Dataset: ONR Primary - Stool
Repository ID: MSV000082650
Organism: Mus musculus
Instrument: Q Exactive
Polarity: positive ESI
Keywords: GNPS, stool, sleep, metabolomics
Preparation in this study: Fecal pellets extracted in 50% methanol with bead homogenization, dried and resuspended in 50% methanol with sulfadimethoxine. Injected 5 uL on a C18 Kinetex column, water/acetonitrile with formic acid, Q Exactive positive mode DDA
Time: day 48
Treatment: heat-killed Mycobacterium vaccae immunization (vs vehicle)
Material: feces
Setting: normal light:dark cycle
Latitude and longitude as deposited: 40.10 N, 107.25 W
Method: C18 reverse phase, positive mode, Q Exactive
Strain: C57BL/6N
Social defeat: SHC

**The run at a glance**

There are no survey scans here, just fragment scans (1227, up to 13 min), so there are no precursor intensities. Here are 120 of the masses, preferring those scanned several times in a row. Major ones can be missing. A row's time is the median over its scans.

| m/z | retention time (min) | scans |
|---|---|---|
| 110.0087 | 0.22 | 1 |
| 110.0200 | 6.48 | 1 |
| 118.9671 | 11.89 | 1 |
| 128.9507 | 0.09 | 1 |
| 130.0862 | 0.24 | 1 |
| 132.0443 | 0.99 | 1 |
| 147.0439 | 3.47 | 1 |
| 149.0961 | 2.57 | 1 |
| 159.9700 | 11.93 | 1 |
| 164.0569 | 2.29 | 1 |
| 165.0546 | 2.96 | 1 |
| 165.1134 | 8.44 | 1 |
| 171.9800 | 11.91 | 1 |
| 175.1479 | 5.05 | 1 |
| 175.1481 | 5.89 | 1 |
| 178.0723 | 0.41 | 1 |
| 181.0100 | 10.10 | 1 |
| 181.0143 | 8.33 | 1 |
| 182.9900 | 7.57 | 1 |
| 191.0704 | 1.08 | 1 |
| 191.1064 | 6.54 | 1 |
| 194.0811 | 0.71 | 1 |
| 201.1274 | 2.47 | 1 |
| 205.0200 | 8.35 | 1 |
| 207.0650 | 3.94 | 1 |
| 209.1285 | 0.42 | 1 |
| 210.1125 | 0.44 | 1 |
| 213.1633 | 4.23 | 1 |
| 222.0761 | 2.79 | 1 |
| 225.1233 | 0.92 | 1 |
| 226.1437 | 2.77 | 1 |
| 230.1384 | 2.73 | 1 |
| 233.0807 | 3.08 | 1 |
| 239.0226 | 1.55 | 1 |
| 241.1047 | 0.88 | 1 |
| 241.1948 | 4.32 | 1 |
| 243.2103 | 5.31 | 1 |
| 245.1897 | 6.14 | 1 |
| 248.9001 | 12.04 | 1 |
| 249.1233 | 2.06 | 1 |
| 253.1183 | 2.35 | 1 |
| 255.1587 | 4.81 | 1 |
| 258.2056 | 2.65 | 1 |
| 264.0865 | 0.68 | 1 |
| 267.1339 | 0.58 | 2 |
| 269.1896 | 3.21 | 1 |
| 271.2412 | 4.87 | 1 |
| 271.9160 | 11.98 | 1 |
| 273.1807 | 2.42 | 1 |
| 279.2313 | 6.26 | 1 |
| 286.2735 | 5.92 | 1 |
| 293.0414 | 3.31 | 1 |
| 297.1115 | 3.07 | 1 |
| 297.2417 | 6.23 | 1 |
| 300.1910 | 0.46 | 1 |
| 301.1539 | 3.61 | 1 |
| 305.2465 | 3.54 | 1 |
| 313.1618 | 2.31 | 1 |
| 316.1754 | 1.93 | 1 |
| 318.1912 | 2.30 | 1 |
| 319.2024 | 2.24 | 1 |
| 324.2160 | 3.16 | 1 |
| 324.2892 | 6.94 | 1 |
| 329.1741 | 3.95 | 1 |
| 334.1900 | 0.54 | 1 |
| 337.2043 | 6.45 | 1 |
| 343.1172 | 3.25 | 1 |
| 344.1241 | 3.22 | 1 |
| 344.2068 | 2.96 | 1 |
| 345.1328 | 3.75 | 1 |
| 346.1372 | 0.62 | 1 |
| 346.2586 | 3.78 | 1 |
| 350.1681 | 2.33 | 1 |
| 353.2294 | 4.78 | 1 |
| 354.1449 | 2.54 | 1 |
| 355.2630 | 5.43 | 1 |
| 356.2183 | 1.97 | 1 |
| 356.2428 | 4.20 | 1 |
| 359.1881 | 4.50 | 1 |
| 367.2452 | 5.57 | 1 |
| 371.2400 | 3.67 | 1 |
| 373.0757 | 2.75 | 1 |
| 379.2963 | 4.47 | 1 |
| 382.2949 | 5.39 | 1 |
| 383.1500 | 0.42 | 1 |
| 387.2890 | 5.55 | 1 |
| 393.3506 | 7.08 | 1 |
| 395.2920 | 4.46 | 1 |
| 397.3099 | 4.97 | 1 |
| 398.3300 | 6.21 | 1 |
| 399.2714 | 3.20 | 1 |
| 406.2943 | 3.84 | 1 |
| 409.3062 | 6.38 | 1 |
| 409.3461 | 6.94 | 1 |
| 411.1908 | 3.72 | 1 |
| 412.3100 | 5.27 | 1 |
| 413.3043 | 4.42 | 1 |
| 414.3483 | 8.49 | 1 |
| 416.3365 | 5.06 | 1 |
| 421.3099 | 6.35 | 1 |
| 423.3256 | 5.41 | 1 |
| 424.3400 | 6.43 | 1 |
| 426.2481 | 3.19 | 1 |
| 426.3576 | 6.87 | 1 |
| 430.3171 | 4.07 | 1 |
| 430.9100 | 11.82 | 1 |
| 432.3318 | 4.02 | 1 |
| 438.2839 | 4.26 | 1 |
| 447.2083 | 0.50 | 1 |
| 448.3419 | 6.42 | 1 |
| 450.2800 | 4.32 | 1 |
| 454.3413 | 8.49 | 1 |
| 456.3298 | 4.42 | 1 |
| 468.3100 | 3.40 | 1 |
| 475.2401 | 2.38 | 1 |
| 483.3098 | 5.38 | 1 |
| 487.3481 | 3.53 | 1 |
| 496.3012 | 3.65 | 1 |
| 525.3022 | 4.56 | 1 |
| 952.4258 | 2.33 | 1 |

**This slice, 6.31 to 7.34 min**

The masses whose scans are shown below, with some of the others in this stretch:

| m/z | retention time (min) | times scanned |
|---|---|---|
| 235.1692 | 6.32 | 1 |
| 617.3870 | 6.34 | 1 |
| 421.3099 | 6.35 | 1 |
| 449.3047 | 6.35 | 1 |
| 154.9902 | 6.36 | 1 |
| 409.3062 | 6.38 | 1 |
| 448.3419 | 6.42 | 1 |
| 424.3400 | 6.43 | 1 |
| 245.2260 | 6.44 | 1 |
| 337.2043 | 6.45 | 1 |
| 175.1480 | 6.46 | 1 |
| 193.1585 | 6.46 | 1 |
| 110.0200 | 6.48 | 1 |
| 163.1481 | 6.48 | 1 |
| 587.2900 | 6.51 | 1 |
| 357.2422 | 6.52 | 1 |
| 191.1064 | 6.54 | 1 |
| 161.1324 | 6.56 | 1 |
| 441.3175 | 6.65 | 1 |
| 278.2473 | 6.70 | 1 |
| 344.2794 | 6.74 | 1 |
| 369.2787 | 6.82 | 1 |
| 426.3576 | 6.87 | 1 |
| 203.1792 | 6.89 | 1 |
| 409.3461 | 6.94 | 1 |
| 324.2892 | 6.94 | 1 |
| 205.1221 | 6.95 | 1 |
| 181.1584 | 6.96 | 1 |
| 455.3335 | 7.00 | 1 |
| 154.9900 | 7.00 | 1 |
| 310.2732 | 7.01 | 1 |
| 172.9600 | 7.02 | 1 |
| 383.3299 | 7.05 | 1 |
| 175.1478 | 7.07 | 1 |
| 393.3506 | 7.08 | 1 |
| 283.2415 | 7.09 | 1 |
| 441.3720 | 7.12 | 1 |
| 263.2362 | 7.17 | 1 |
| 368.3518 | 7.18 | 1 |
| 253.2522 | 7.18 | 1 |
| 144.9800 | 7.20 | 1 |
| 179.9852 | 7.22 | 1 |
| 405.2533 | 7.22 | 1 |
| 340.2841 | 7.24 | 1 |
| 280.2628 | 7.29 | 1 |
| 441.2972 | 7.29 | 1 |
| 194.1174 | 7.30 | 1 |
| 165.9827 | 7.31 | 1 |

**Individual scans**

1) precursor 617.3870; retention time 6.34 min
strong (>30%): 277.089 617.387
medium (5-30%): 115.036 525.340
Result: Best ion formula, uncertain: C30H58NaO11+.
Peak formulas, by exact mass:
  617.387 = C30H58NaO11+ precursor
  277.089 = C9H18NaO8+
  115.036 = C3H8NaO3+

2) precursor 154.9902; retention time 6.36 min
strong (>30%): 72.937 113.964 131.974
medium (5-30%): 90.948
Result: Reads as inorganic or metal-containing ion.

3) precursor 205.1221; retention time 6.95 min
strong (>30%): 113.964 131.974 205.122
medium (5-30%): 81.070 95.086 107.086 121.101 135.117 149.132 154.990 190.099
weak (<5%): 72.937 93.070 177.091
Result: Reads as inorganic or metal-containing ion.

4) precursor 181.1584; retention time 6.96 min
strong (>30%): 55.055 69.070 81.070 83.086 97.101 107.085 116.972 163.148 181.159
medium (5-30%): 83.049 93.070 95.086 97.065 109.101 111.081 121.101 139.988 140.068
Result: Ion formula C12H21O+; adduct and structure open.
Peak formulas, by exact mass:
  181.159 = C12H21O+ precursor
  163.148 = C12H19+
  121.101 = C9H13+
  111.081 = C7H11O+
  109.101 = C8H13+
  107.085 = C8H11+
  97.101 = C7H13+
  97.065 = C6H9O+
  95.086 = C7H11+
  93.070 = C7H9+
  83.086 = C6H11+
  83.049 = C5H7O+
  81.070 = C6H9+
  69.070 = C5H9+
  55.055 = C4H7+

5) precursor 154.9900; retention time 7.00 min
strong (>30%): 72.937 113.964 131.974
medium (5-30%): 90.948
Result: Reads as inorganic or metal-containing ion.

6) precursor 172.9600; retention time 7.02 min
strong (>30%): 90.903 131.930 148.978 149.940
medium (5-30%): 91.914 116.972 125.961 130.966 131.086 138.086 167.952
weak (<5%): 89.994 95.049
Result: Reads as inorganic or metal-containing ion.

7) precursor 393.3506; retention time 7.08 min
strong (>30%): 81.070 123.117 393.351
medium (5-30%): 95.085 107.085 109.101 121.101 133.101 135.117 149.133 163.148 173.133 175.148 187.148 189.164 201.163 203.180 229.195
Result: Best ion formula, uncertain: C29H45+.
Peak formulas, by exact mass:
  393.351 = C29H45+ precursor
  229.195 = C17H25+
  203.180 = C15H23+
  201.163 = C15H21+
  189.164 = C14H21+
  187.148 = C14H19+
  175.148 = C13H19+
  173.133 = C13H17+
  163.148 = C12H19+
  149.133 = C11H17+
  135.117 = C10H15+
  133.101 = C10H13+
  123.117 = C9H15+
  121.101 = C9H13+
  109.101 = C8H13+
  107.085 = C8H11+
  95.085 = C7H11+
  81.070 = C6H9+

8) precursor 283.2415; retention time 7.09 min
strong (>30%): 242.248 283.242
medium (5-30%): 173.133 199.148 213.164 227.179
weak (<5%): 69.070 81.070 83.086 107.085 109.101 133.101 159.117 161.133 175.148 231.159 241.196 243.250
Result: Ion formula C21H31+; adduct and structure open. A better scan would help confirm this.

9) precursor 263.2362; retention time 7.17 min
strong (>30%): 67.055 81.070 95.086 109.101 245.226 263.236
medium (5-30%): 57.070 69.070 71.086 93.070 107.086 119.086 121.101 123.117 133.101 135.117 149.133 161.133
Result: Ion formula C18H31O+; adduct and structure open.
Peak formulas, by exact mass:
  263.236 = C18H31O+ precursor
  245.226 = C18H29+
  161.133 = C12H17+
  149.133 = C11H17+
  135.117 = C10H15+
  133.101 = C10H13+
  123.117 = C9H15+
  121.101 = C9H13+
  119.086 = C9H11+
  109.101 = C8H13+
  107.086 = C8H11+
  95.086 = C7H11+
  93.070 = C7H9+
  81.070 = C6H9+
  71.086 = C5H11+
  69.070 = C5H9+
  67.055 = C5H7+
  57.070 = C4H9+

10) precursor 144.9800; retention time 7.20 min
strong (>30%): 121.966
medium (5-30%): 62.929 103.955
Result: Reads as inorganic or metal-containing ion. A better scan would help confirm this.

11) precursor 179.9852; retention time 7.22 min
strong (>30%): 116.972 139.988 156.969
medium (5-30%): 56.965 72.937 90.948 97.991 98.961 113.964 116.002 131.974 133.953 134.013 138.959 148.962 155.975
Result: Probably not a sample metabolite as such: iron adduct ion, FeC5H6N3O+.

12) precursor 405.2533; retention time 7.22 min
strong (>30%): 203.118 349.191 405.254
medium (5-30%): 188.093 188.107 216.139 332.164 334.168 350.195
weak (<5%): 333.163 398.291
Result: Likely formula C26H32N2O2 ([M+H]+, ion C26H33N2O2+).
Peak formulas, by exact mass:
  405.254 = C26H33N2O2+ precursor
  349.191 = C22H25N2O2+
  332.164 = C22H22NO2+
  216.139 = C14H18NO+
  203.118 = C12H15N2O+
  188.107 = C12H14NO+

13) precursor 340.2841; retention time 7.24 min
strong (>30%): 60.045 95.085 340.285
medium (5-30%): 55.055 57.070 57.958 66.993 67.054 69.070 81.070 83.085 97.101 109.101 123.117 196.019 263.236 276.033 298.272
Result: Likely formula C20H37NO3 ([M+H]+, ion C20H38NO3+). A better scan would help confirm this.
Peak formulas, by exact mass:
  340.285 = C20H38NO3+ precursor
  263.236 = C18H31O+
  123.117 = C9H15+
  109.101 = C8H13+
  97.101 = C7H13+
  95.085 = C7H11+
  83.085 = C6H11+
  81.070 = C6H9+
  69.070 = C5H9+
  67.054 = C5H7+
  60.045 = C2H6NO+
  57.070 = C4H9+
  55.055 = C4H7+

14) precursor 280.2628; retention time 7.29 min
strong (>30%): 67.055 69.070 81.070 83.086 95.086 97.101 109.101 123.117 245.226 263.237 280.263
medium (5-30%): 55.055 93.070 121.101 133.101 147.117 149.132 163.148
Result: A weak lead: FA 18:2 amide, C18H33NO, [M+H]+.
Peak formulas, by exact mass:
  280.263 = C18H34NO+ precursor
  263.237 = C18H31O+
  245.226 = C18H29+
  163.148 = C12H19+
  149.132 = C11H17+
  147.117 = C11H15+
  133.101 = C10H13+
  123.117 = C9H15+
  121.101 = C9H13+
  109.101 = C8H13+
  97.101 = C7H13+
  95.086 = C7H11+
  93.070 = C7H9+
  83.086 = C6H11+
  81.070 = C6H9+
  69.070 = C5H9+
  67.055 = C5H7+
  55.055 = C4H7+

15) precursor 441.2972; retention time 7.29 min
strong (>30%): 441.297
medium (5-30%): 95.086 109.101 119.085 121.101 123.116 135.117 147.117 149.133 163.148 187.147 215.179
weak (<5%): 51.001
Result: Tentatively Maxacalcitol, C=C1C(=CC=C2CCCC3(C)C2CCC3C(C)OCCC(C)(C)O)CC(O)CC1O (C26H42O4, [M+Na]+). A better scan would help confirm this.
Peak formulas, by exact mass:
  441.297 = C26H42NaO4+ precursor
  215.179 = C16H23+
  187.147 = C14H19+
  163.148 = C12H19+
  149.133 = C11H17+
  147.117 = C11H15+
  135.117 = C10H15+
  123.116 = C9H15+
  121.101 = C9H13+
  119.085 = C9H11+
  109.101 = C8H13+
  95.086 = C7H11+
Candidates for C26H42O4 [M+Na]+, with the chance of each:
  Maxacalcitol, C=C1C(=CC=C2CCCC3(C)C2CCC3C(C)OCCC(C)(C)O)CC(O)CC1O 0.58
  1-[2,4,6-trihydroxy-3-[(Z)-octadec-9-enyl]phenyl]ethanone, CCCCCCCCC=CCCCCCCCCc1c(O)cc(O)c(C(C)=O)c1O 0.03
  something else 0.39

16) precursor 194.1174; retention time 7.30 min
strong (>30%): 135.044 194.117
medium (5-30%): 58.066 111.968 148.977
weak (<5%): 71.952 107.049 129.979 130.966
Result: Tentatively (4-carboxyphenyl)methyl-trimethylazanium, C[N+](C)(C)Cc1ccc(C(=O)O)cc1 (C11H16NO2, [M]+).
Peak formulas, by exact mass:
  194.117 = C11H16NO2+ precursor
  135.044 = C8H7O2+
  107.049 = C7H7O+
  58.066 = C3H8N+
Candidates for C11H16NO2 [M]+, with the chance of each:
  (4-carboxyphenyl)methyl-trimethylazanium, C[N+](C)(C)Cc1ccc(C(=O)O)cc1 0.52
  something else 0.48

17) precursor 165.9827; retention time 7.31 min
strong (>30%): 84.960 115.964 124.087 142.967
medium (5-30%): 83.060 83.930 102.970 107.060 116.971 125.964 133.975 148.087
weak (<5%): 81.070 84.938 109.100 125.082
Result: Reads as inorganic or metal-containing ion.

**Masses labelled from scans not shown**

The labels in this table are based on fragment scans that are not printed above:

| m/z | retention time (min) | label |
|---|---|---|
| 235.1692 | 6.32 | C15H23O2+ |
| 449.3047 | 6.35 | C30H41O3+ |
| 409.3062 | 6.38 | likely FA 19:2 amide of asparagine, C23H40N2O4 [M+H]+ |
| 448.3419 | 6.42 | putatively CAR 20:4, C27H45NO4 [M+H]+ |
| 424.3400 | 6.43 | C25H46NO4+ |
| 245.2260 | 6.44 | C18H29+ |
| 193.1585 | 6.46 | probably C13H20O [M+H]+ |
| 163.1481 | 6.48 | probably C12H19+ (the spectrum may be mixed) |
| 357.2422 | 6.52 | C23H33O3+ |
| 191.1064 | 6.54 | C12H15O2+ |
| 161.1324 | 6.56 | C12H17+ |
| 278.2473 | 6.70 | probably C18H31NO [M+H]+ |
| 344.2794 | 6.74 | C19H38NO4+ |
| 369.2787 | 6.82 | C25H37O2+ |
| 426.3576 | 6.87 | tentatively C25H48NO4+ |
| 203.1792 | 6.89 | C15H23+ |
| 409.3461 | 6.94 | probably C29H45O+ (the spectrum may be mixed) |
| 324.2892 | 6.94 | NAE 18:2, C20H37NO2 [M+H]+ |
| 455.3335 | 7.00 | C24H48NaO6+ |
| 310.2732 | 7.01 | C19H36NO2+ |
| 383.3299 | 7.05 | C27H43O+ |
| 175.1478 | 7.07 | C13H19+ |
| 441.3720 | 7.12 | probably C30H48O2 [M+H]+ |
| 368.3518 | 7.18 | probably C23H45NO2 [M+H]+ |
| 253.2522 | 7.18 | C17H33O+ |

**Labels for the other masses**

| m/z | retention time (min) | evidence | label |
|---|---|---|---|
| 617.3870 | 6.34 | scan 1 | tentatively C30H58NaO11+ |
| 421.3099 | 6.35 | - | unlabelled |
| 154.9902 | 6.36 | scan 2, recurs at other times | probably an inorganic or metal-containing ion (perhaps background, or a peak's tail) |
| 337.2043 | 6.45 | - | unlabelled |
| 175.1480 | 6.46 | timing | probably [M+H-H2O]+ of the molecule that gives 193.1585 (C13H20O) |
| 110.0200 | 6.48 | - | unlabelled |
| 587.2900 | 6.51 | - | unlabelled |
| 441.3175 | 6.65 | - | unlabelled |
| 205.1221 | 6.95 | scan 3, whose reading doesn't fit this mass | unlabelled |
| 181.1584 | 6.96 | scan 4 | C12H21O+ |
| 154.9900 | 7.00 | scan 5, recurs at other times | probably an inorganic or metal-containing ion (perhaps background, or a peak's tail) |
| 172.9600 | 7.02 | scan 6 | probably an inorganic or metal-containing ion |
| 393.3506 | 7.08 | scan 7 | tentatively C29H45+ |
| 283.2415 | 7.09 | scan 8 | probably C21H31+ |
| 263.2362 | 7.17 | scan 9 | C18H31O+ |
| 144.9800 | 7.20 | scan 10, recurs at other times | probably an inorganic or metal-containing ion (perhaps background, or a peak's tail) |
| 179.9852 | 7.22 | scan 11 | probably an iron adduct ion |
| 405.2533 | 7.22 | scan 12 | probably C26H32N2O2 [M+H]+ |
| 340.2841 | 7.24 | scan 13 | probably C20H37NO3 [M+H]+ |
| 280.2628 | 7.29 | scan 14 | tentatively FA 18:2 amide, C18H33NO [M+H]+ |
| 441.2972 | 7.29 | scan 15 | tentatively Maxacalcitol, C26H42O4 [M+Na]+ |
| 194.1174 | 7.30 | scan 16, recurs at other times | tentatively (4-carboxyphenyl)methyl-trimethylazanium, C11H16NO2 [M]+, usually a lab contaminant (perhaps background, or a peak's tail) |
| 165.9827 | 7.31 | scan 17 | probably an inorganic or metal-containing ion |

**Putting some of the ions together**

- At 6.46 min, 2 masses probably come from one molecule, C13H20O: 193.1585 [M+H]+ and 175.1480 [M+H-H2O]+.